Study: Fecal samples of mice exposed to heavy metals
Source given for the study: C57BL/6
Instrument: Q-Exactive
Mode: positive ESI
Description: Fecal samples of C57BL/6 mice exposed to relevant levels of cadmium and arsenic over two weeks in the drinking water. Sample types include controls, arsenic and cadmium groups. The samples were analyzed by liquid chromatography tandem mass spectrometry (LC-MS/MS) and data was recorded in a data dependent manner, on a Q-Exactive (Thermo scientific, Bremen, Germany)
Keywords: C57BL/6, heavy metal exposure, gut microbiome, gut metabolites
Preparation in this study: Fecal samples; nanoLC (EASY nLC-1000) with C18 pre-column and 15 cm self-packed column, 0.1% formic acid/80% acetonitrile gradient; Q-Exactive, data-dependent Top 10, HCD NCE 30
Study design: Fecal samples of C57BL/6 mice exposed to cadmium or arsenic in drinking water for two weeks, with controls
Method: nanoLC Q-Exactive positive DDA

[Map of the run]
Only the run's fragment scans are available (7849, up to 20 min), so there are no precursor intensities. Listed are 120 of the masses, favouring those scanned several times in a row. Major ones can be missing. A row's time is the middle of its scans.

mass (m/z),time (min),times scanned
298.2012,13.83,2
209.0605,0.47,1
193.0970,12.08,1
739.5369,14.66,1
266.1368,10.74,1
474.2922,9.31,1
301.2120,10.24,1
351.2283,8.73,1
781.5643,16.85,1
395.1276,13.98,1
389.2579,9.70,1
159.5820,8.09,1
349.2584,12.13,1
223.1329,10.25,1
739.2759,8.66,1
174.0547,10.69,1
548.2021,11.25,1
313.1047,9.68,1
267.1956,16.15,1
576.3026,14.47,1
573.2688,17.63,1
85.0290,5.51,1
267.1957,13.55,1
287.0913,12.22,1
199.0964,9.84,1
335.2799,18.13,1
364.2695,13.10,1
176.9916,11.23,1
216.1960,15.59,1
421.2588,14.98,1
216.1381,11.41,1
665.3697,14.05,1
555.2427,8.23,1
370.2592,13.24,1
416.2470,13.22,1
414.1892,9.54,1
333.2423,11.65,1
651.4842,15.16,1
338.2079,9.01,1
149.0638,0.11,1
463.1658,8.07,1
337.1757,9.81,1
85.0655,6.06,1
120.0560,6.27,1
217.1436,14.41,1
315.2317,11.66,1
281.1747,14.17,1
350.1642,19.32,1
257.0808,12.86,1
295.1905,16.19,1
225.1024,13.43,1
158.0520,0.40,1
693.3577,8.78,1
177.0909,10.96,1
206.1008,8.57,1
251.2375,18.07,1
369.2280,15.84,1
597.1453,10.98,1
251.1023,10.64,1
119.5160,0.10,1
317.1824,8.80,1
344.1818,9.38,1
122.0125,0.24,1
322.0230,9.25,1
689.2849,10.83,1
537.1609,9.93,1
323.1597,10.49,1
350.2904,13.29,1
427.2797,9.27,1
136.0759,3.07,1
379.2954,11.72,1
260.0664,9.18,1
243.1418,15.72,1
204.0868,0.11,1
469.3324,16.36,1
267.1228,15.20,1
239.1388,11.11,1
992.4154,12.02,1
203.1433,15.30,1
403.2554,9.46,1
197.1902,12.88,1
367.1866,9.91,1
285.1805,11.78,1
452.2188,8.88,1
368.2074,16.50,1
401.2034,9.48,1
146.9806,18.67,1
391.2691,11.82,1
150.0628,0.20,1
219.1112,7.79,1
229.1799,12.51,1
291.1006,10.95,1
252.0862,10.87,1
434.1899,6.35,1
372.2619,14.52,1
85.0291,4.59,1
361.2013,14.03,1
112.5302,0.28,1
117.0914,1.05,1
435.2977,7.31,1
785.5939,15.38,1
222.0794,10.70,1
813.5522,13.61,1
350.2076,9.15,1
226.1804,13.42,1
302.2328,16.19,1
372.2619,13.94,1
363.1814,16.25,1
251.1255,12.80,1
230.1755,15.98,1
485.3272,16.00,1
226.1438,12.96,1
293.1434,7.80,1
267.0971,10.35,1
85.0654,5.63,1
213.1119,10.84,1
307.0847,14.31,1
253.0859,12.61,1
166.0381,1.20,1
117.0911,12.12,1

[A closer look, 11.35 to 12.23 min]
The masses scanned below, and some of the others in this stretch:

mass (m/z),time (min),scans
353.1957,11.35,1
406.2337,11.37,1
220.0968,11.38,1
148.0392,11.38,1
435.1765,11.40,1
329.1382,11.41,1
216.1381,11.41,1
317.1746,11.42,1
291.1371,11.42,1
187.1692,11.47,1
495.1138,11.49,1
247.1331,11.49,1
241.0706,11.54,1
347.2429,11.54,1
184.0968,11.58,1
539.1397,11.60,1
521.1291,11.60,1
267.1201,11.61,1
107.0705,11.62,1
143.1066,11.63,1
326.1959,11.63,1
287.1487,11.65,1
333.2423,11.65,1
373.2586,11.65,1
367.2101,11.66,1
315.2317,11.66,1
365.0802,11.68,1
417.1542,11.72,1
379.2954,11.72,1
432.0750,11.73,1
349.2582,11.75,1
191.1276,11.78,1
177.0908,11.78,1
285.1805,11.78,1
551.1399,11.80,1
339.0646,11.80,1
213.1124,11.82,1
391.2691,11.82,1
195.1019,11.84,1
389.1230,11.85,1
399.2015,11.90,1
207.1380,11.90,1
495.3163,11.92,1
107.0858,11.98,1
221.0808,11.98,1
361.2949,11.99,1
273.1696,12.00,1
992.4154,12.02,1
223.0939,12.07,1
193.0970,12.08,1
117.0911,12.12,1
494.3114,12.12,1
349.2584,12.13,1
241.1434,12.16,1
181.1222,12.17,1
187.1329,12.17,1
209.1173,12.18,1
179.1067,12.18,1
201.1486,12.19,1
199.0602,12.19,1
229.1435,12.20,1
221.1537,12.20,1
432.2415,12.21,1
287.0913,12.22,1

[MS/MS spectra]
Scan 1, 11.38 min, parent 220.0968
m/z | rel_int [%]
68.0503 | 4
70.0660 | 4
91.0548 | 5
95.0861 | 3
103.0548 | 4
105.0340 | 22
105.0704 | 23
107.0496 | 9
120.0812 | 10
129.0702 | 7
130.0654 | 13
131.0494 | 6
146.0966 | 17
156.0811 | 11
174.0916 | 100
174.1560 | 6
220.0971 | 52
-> The ion is C12H14NO3+. Estimated probability 0.98. Likely class: Carboxylic acids and derivatives.
Peaks:
  220.0971 = C12H14NO3+ (precursor)
  174.0916 = C11H12NO+
  156.0811 = C11H10N+
  146.0966 = C10H12N+
  131.0494 = C9H7O+
  130.0654 = C9H8N+
  129.0702 = C10H9+
  120.0812 = C8H10N+
  107.0496 = C7H7O+
  105.0704 = C8H9+
  105.0340 = C7H5O+
  91.0548 = C7H7+
  68.0503 = C4H6N+

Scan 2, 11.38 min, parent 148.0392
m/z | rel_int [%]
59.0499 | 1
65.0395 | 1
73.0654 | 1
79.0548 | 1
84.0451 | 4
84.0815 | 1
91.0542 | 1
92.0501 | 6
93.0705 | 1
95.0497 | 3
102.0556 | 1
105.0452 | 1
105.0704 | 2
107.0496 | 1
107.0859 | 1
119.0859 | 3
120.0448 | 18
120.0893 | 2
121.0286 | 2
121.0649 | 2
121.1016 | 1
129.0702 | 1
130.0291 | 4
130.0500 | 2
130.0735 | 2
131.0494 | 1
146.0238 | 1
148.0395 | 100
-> The ion is C8H6NO2+. Estimated probability 0.94.
Peaks:
  148.0395 = C8H6NO2+ (precursor)
  121.0286 = C7H5O2+
  120.0448 = C7H6NO+
  92.0501 = C6H6N+
  65.0395 = C5H5+

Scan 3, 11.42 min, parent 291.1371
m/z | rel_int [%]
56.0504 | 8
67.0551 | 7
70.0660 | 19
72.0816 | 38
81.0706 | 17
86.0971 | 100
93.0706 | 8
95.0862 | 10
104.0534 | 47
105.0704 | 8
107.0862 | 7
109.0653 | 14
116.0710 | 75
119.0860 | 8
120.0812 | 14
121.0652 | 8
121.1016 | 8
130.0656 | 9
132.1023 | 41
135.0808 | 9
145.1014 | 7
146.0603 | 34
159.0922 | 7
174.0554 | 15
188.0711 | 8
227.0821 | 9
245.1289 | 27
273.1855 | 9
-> Ion C12H23N2O4S+, likely [M+H]+ of C12H22N2O4S; structure open. Estimated probability 0.97. Likely class: Carboxylic acids and derivatives.
Peaks:
  159.0922 = C10H11N2+
  146.0603 = C9H8NO+
  145.1014 = C11H13+
  135.0808 = C9H11O+
  132.1023 = C6H14NO2+
  130.0656 = C9H8N+
  121.1016 = C9H13+
  121.0652 = C8H9O+
  120.0812 = C8H10N+
  119.0860 = C9H11+
  116.0710 = C5H10NO2+
  109.0653 = C7H9O+
  107.0862 = C8H11+
  105.0704 = C8H9+
  104.0534 = C4H10NS+
  95.0862 = C7H11+
  93.0706 = C7H9+
  86.0971 = C5H12N+
  81.0706 = C6H9+
  72.0816 = C4H10N+
  70.0660 = C4H8N+
  67.0551 = C5H7+
  56.0504 = C3H6N+

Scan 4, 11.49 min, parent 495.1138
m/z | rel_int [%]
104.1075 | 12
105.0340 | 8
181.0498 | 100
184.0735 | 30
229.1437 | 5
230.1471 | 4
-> The ion is C22H23O13+. Estimated probability 0.99.
Peaks:
  181.0498 = C9H9O4+
  105.0340 = C7H5O+

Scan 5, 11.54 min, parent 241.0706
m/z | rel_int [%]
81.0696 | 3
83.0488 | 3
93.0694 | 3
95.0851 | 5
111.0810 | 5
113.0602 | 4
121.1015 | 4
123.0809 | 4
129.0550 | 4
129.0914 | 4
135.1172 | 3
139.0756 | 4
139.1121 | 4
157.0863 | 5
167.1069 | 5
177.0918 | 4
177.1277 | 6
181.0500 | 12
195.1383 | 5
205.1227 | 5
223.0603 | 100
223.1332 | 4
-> Ion C11H13O6+, likely [M+H]+ of C11H12O6; structure open. Estimated probability 0.92.
Peaks:
  223.0603 = C11H11O5+
  181.0500 = C9H9O4+
  157.0863 = C8H13O3+
  123.0809 = C8H11O+
  113.0602 = C6H9O2+
  111.0810 = C7H11O+
  95.0851 = C7H11+

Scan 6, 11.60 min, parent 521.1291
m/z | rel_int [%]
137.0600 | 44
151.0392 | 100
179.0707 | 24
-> Best ion formula, uncertain: C24H25O13+. Estimated probability 0.60.
Peaks:
  179.0707 = C10H11O3+
  151.0392 = C8H7O3+
  137.0600 = C8H9O2+

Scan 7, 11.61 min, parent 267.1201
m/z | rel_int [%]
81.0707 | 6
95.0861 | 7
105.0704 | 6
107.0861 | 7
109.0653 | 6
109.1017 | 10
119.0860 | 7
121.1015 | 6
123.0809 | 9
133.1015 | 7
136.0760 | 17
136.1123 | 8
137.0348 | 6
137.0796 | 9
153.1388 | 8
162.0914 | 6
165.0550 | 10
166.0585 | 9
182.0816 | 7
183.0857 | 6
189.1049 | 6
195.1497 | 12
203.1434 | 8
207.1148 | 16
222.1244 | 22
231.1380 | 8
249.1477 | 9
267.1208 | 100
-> Fragments with one fitting formula: 136.1123 C9H14N+, 121.1015 C9H13+, 109.1017 C8H13+, 109.0653 C7H9O+, 107.0861 C8H11+, 105.0704 C8H9+, 95.0861 C7H11+, 81.0707 C6H9+.

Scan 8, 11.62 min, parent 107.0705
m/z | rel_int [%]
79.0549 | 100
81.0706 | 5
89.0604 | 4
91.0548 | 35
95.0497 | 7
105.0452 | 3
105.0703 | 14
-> The ion is C4H11O3+. This scan alone may not settle the call. Some main peaks are unassigned, so the spectrum may be mixed.

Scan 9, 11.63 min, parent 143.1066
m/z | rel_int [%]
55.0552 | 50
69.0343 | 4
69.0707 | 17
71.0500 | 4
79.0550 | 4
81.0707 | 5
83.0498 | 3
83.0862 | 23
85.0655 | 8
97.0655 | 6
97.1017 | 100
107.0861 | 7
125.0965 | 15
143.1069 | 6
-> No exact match. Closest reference: FA 9:2 ([M+H]+ 155.1067), shifted by -12.0000 (-C). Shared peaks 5, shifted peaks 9. Formula C8H14O2, [M+H]+. The scaffold is a hypothesis.
Peaks:
  143.1069 = C8H15O2+ (precursor)
  125.0965 = C8H13O+
  107.0861 = C8H11+
  97.1017 = C7H13+
  97.0655 = C6H9O+
  85.0655 = C5H9O+
  83.0862 = C6H11+
  83.0498 = C5H7O+
  81.0707 = C6H9+
  79.0550 = C6H7+
  71.0500 = C4H7O+
  69.0707 = C5H9+
  55.0552 = C4H7+

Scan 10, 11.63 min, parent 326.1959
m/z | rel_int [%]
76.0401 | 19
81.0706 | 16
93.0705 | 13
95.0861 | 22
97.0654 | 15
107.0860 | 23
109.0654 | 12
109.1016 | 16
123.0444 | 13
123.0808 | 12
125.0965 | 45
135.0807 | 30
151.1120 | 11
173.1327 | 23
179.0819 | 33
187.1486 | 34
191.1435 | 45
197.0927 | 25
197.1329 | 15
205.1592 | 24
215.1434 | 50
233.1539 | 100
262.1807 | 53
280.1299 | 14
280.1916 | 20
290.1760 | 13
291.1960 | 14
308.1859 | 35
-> The ion is C17H28NO5+. Estimated probability 0.98.
Peaks:
  308.1859 = C17H26NO4+
  290.1760 = C17H24NO3+
  280.1916 = C16H26NO3+
  262.1807 = C16H24NO2+
  233.1539 = C15H21O2+
  215.1434 = C15H19O+
  205.1592 = C14H21O+
  197.1329 = C15H17+
  191.1435 = C13H19O+
  187.1486 = C14H19+
  173.1327 = C13H17+
  151.1120 = C10H15O+
  135.0807 = C9H11O+
  125.0965 = C8H13O+
  123.0808 = C8H11O+
  123.0444 = C7H7O2+
  109.1016 = C8H13+
  109.0654 = C7H9O+
  107.0860 = C8H11+
  97.0654 = C6H9O+
  95.0861 = C7H11+
  93.0705 = C7H9+
  81.0706 = C6H9+
  76.0401 = C2H6NO2+

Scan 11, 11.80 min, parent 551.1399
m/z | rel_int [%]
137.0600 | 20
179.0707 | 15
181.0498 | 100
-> The ion is C25H27O14+. Estimated probability 0.97.
Peaks:
  181.0498 = C9H9O4+
  179.0707 = C10H11O3+
  137.0600 = C8H9O2+

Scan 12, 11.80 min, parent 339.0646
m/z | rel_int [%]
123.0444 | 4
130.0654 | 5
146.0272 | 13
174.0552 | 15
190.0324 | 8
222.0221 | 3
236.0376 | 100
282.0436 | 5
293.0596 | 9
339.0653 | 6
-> Best ion formula, uncertain: C14H15N2O6S+. Estimated probability 0.79.
Peaks:
  339.0653 = C14H15N2O6S+ (precursor)
  293.0596 = C13H13N2O4S+
  282.0436 = C12H12NO5S+
  236.0376 = C11H10NO3S+
  190.0324 = C10H8NOS+
  174.0552 = C10H8NO2+
  146.0272 = C5H8NO2S+
  130.0654 = C9H8N+

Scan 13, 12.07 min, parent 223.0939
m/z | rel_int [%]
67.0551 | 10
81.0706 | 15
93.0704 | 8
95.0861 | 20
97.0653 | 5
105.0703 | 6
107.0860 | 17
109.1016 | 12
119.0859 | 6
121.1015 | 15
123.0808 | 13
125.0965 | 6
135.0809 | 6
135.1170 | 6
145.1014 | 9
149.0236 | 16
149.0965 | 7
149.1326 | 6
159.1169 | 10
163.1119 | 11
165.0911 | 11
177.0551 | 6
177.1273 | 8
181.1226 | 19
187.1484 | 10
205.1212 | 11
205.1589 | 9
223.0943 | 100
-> The ion is C10H16NaO4+. This ion alone may not settle the call. Estimated probability 0.95.
Peaks:
  223.0943 = C10H16NaO4+ (precursor)
  165.0911 = C10H13O2+
  149.0965 = C10H13O+
  135.0809 = C9H11O+
  125.0965 = C8H13O+
  123.0808 = C8H11O+
  121.1015 = C9H13+
  119.0859 = C9H11+
  109.1016 = C8H13+
  107.0860 = C8H11+
  105.0703 = C8H9+
  97.0653 = C6H9O+
  95.0861 = C7H11+
  93.0704 = C7H9+
  81.0706 = C6H9+
  67.0551 = C5H7+

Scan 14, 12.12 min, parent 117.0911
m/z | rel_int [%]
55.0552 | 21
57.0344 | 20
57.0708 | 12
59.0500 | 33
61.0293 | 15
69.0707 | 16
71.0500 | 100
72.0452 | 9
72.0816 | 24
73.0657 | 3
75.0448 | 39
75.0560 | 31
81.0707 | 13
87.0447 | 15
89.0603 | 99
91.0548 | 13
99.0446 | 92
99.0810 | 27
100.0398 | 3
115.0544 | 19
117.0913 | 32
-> The ion is C6H13O2+. Estimated probability 1.00.
Peaks:
  117.0913 = C6H13O2+ (precursor)
  99.0810 = C6H11O+
  89.0603 = C4H9O2+
  87.0447 = C4H7O2+
  81.0707 = C6H9+
  75.0448 = C3H7O2+
  71.0500 = C4H7O+
  69.0707 = C5H9+
  61.0293 = C2H5O2+
  59.0500 = C3H7O+
  57.0708 = C4H9+
  57.0344 = C3H5O+
  55.0552 = C4H7+

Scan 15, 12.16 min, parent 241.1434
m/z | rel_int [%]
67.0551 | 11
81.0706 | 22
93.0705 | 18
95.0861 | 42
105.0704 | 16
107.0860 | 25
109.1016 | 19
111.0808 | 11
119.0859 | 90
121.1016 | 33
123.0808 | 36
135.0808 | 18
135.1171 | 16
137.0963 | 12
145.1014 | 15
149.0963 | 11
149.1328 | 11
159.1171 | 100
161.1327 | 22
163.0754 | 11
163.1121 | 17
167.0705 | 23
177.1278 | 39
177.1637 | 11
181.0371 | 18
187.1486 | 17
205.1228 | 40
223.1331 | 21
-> The ion is C13H21O4+. May be an in-source fragment. Estimated probability 1.00.
Peaks:
  223.1331 = C13H19O3+
  205.1228 = C13H17O2+
  177.1278 = C12H17O+
  167.0705 = C9H11O3+
  163.1121 = C11H15O+
  163.0754 = C10H11O2+
  161.1327 = C12H17+
  159.1171 = C12H15+
  149.1328 = C11H17+
  149.0963 = C10H13O+
  145.1014 = C11H13+
  137.0963 = C9H13O+
  135.1171 = C10H15+
  135.0808 = C9H11O+
  123.0808 = C8H11O+
  121.1016 = C9H13+
  119.0859 = C9H11+
  111.0808 = C7H11O+
  109.1016 = C8H13+
  107.0860 = C8H11+
  105.0704 = C8H9+
  95.0861 = C7H11+
  93.0705 = C7H9+
  81.0706 = C6H9+
  67.0551 = C5H7+

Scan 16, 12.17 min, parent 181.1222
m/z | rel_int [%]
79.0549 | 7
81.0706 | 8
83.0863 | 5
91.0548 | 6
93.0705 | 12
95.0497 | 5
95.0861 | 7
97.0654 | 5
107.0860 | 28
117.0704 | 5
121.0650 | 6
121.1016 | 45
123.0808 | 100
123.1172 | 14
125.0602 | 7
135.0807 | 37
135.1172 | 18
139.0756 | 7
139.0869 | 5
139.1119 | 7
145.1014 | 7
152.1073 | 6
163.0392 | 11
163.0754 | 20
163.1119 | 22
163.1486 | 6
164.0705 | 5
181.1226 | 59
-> The ion is C11H17O2+. Estimated probability 1.00.
Peaks:
  181.1226 = C11H17O2+ (precursor)
  163.1119 = C11H15O+
  145.1014 = C11H13+
  139.1119 = C9H15O+
  139.0756 = C8H11O2+
  135.1172 = C10H15+
  135.0807 = C9H11O+
  125.0602 = C7H9O2+
  123.1172 = C9H15+
  123.0808 = C8H11O+
  121.1016 = C9H13+
  121.0650 = C8H9O+
  117.0704 = C9H9+
  107.0860 = C8H11+
  97.0654 = C6H9O+
  95.0861 = C7H11+
  95.0497 = C6H7O+
  93.0705 = C7H9+
  91.0548 = C7H7+
  83.0863 = C6H11+
  81.0706 = C6H9+
  79.0549 = C6H7+

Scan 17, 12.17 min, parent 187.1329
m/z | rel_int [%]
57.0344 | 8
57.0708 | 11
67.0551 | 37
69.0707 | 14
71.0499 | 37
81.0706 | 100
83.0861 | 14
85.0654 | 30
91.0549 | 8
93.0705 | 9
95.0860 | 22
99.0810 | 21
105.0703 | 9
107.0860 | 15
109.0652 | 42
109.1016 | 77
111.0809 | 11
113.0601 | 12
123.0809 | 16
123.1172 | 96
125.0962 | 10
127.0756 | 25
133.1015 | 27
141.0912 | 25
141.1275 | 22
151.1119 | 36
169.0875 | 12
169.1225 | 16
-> The ion is C10H19O3+. Estimated probability 1.00.
Peaks:
  169.1225 = C10H17O2+
  151.1119 = C10H15O+
  141.1275 = C9H17O+
  141.0912 = C8H13O2+
  133.1015 = C10H13+
  127.0756 = C7H11O2+
  125.0962 = C8H13O+
  123.1172 = C9H15+
  123.0809 = C8H11O+
  113.0601 = C6H9O2+
  111.0809 = C7H11O+
  109.1016 = C8H13+
  109.0652 = C7H9O+
  107.0860 = C8H11+
  105.0703 = C8H9+
  99.0810 = C6H11O+
  95.0860 = C7H11+
  93.0705 = C7H9+
  91.0549 = C7H7+
  85.0654 = C5H9O+
  83.0861 = C6H11+
  81.0706 = C6H9+
  71.0499 = C4H7O+
  69.0707 = C5H9+
  67.0551 = C5H7+
  57.0708 = C4H9+
  57.0344 = C3H5O+

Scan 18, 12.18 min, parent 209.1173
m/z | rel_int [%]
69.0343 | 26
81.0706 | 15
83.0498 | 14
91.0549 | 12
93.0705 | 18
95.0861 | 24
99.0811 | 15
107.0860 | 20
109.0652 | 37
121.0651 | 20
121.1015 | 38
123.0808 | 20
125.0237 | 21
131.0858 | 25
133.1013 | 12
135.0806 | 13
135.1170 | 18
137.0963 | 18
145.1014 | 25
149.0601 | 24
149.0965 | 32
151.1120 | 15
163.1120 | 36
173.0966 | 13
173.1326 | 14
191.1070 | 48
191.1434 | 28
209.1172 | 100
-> The ion is C12H17O3+. Estimated probability 0.99.
Peaks:
  209.1172 = C12H17O3+ (precursor)
  191.1070 = C12H15O2+
  173.0966 = C12H13O+
  163.1120 = C11H15O+
  151.1120 = C10H15O+
  149.0965 = C10H13O+
  149.0601 = C9H9O2+
  145.1014 = C11H13+
  137.0963 = C9H13O+
  135.1170 = C10H15+
  135.0806 = C9H11O+
  133.1013 = C10H13+
  131.0858 = C10H11+
  125.0237 = C6H5O3+
  123.0808 = C8H11O+
  121.1015 = C9H13+
  121.0651 = C8H9O+
  109.0652 = C7H9O+
  107.0860 = C8H11+
  99.0811 = C6H11O+
  95.0861 = C7H11+
  93.0705 = C7H9+
  91.0549 = C7H7+
  83.0498 = C5H7O+
  81.0706 = C6H9+
  69.0343 = C4H5O+

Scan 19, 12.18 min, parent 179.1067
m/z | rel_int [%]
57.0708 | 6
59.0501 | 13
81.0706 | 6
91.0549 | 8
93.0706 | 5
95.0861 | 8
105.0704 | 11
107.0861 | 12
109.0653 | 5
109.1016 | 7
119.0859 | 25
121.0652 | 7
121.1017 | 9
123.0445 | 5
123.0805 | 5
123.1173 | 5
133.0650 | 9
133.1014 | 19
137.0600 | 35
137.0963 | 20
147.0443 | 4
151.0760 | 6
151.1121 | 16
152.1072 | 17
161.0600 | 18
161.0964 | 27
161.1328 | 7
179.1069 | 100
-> The ion is C11H15O2+. Estimated probability 1.00.
Peaks:
  179.1069 = C11H15O2+ (precursor)
  161.0964 = C11H13O+
  151.1121 = C10H15O+
  151.0760 = C9H11O2+
  137.0963 = C9H13O+
  137.0600 = C8H9O2+
  133.1014 = C10H13+
  133.0650 = C9H9O+
  123.1173 = C9H15+
  123.0805 = C8H11O+
  123.0445 = C7H7O2+
  121.1017 = C9H13+
  121.0652 = C8H9O+
  119.0859 = C9H11+
  109.1016 = C8H13+
  109.0653 = C7H9O+
  107.0861 = C8H11+
  105.0704 = C8H9+
  95.0861 = C7H11+
  93.0706 = C7H9+
  91.0549 = C7H7+
  81.0706 = C6H9+
  59.0501 = C3H7O+
  57.0708 = C4H9+

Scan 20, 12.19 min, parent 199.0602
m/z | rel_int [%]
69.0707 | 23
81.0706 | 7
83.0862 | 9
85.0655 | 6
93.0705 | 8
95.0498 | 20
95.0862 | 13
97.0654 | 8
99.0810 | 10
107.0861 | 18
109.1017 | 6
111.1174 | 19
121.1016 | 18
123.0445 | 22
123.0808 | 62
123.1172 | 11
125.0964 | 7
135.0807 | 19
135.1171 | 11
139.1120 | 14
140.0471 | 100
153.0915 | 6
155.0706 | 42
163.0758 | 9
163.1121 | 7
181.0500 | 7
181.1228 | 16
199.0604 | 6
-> Ion C9H11O5+, likely [M+H]+ of C9H10O5; structure open. Estimated probability 0.99. Likely class: Benzene and substituted derivatives.
Candidates for C9H10O5 [M+H]+, with the chance of each:
  18% Syringic acid, COc1cc(C(=O)O)cc(OC)c1O
  8% 3-Hydroxy-4,5-dimethoxybenzoic acid, COc1cc(C(=O)O)cc(O)c1OC
  74% other
Peaks:
  199.0604 = C9H11O5+ (precursor)
  181.0500 = C9H9O4+
  155.0706 = C8H11O3+
  140.0471 = C7H8O3+•
  123.0445 = C7H7O2+
  99.0810 = C6H11O+
  97.0654 = C6H9O+
  95.0498 = C6H7O+
  93.0705 = C7H9+
  85.0655 = C5H9O+
  83.0862 = C6H11+
  81.0706 = C6H9+
  69.0707 = C5H9+

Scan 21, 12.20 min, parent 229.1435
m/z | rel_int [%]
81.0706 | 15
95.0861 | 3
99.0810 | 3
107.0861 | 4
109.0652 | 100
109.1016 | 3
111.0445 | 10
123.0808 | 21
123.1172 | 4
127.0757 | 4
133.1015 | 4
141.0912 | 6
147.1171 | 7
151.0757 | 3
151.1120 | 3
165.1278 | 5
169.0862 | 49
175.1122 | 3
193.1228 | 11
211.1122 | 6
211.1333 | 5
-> The ion is C12H21O4+. Estimated probability 1.00.
Peaks:
  211.1333 = C12H19O3+
  193.1228 = C12H17O2+
  169.0862 = C9H13O3+
  165.1278 = C11H17O+
  147.1171 = C11H15+
  141.0912 = C8H13O2+
  127.0757 = C7H11O2+
  123.0808 = C8H11O+
  111.0445 = C6H7O2+
  109.0652 = C7H9O+
  107.0861 = C8H11+
  81.0706 = C6H9+

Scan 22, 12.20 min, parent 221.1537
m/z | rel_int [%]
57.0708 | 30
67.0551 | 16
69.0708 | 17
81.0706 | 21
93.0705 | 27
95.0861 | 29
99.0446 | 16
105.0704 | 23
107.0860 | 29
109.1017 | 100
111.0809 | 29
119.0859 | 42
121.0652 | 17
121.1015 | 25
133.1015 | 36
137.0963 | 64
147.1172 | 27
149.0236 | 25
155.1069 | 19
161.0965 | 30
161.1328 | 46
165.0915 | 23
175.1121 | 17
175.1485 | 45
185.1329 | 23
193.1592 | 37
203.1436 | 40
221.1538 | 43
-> The ion is C14H21O2+. Estimated probability 1.00.
Peaks:
  221.1538 = C14H21O2+ (precursor)
  203.1436 = C14H19O+
  193.1592 = C13H21O+
  185.1329 = C14H17+
  175.1485 = C13H19+
  175.1121 = C12H15O+
  165.0915 = C10H13O2+
  161.1328 = C12H17+
  161.0965 = C11H13O+
  155.1069 = C9H15O2+
  147.1172 = C11H15+
  137.0963 = C9H13O+
  133.1015 = C10H13+
  121.1015 = C9H13+
  121.0652 = C8H9O+
  119.0859 = C9H11+
  111.0809 = C7H11O+
  109.1017 = C8H13+
  107.0860 = C8H11+
  105.0704 = C8H9+
  99.0446 = C5H7O2+
  95.0861 = C7H11+
  93.0705 = C7H9+
  81.0706 = C6H9+
  69.0708 = C5H9+
  67.0551 = C5H7+
  57.0708 = C4H9+

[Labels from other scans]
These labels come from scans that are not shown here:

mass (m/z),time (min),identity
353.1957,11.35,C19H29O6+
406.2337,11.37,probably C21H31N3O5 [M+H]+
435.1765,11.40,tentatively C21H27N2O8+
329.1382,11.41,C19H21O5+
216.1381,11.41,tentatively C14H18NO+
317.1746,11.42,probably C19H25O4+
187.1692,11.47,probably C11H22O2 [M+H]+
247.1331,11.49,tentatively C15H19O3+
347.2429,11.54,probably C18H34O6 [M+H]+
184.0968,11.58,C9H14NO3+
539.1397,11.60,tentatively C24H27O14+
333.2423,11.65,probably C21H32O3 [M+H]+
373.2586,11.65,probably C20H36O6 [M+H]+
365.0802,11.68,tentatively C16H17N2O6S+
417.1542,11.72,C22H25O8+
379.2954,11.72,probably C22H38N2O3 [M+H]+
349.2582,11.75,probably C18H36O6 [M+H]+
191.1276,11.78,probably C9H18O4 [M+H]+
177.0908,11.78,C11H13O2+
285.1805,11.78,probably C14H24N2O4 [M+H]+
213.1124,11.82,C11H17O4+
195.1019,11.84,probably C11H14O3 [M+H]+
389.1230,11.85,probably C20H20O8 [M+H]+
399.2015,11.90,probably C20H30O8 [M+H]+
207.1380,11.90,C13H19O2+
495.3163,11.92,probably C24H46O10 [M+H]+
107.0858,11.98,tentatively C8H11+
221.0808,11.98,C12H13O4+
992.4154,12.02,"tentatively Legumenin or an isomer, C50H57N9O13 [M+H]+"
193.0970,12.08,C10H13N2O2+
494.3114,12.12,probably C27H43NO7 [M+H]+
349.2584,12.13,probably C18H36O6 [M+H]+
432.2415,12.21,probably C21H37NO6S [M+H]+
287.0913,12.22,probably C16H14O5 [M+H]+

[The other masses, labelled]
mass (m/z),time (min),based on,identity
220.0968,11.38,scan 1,C12H14NO3+
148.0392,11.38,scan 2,C8H6NO2+
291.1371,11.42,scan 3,probably C12H22N2O4S [M+H]+
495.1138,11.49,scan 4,C22H23O13+
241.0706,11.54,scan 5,probably C11H12O6 [M+H]+
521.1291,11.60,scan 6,tentatively C24H25O13+
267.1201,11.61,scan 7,no label
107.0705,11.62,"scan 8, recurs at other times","probably C4H11O3+ (the spectrum may be mixed) (perhaps background, or a peak's tail)"
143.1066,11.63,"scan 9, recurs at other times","probably C8H14O2 [M+H]+ (perhaps background, or a peak's tail)"
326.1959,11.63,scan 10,C17H28NO5+
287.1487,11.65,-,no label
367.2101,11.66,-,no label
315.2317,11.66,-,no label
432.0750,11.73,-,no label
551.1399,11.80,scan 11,C25H27O14+
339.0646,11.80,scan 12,tentatively C14H15N2O6S+
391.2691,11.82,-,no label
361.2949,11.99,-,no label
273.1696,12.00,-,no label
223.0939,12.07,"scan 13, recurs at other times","probably C10H16NaO4+ (perhaps background, or a peak's tail)"
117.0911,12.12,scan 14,C6H13O2+
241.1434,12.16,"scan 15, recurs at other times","C13H21O4+ (perhaps background, or a peak's tail)"
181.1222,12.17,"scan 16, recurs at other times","C11H17O2+ (perhaps background, or a peak's tail)"
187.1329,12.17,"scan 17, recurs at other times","C10H19O3+ (perhaps background, or a peak's tail)"
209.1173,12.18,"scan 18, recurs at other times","C12H17O3+ (perhaps background, or a peak's tail)"
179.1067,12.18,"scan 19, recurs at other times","C11H15O2+ (perhaps background, or a peak's tail)"
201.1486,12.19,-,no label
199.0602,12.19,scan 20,probably C9H10O5 [M+H]+
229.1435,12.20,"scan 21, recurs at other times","C12H21O4+ (perhaps background, or a peak's tail)"
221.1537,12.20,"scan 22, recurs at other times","C14H21O2+ (perhaps background, or a peak's tail)"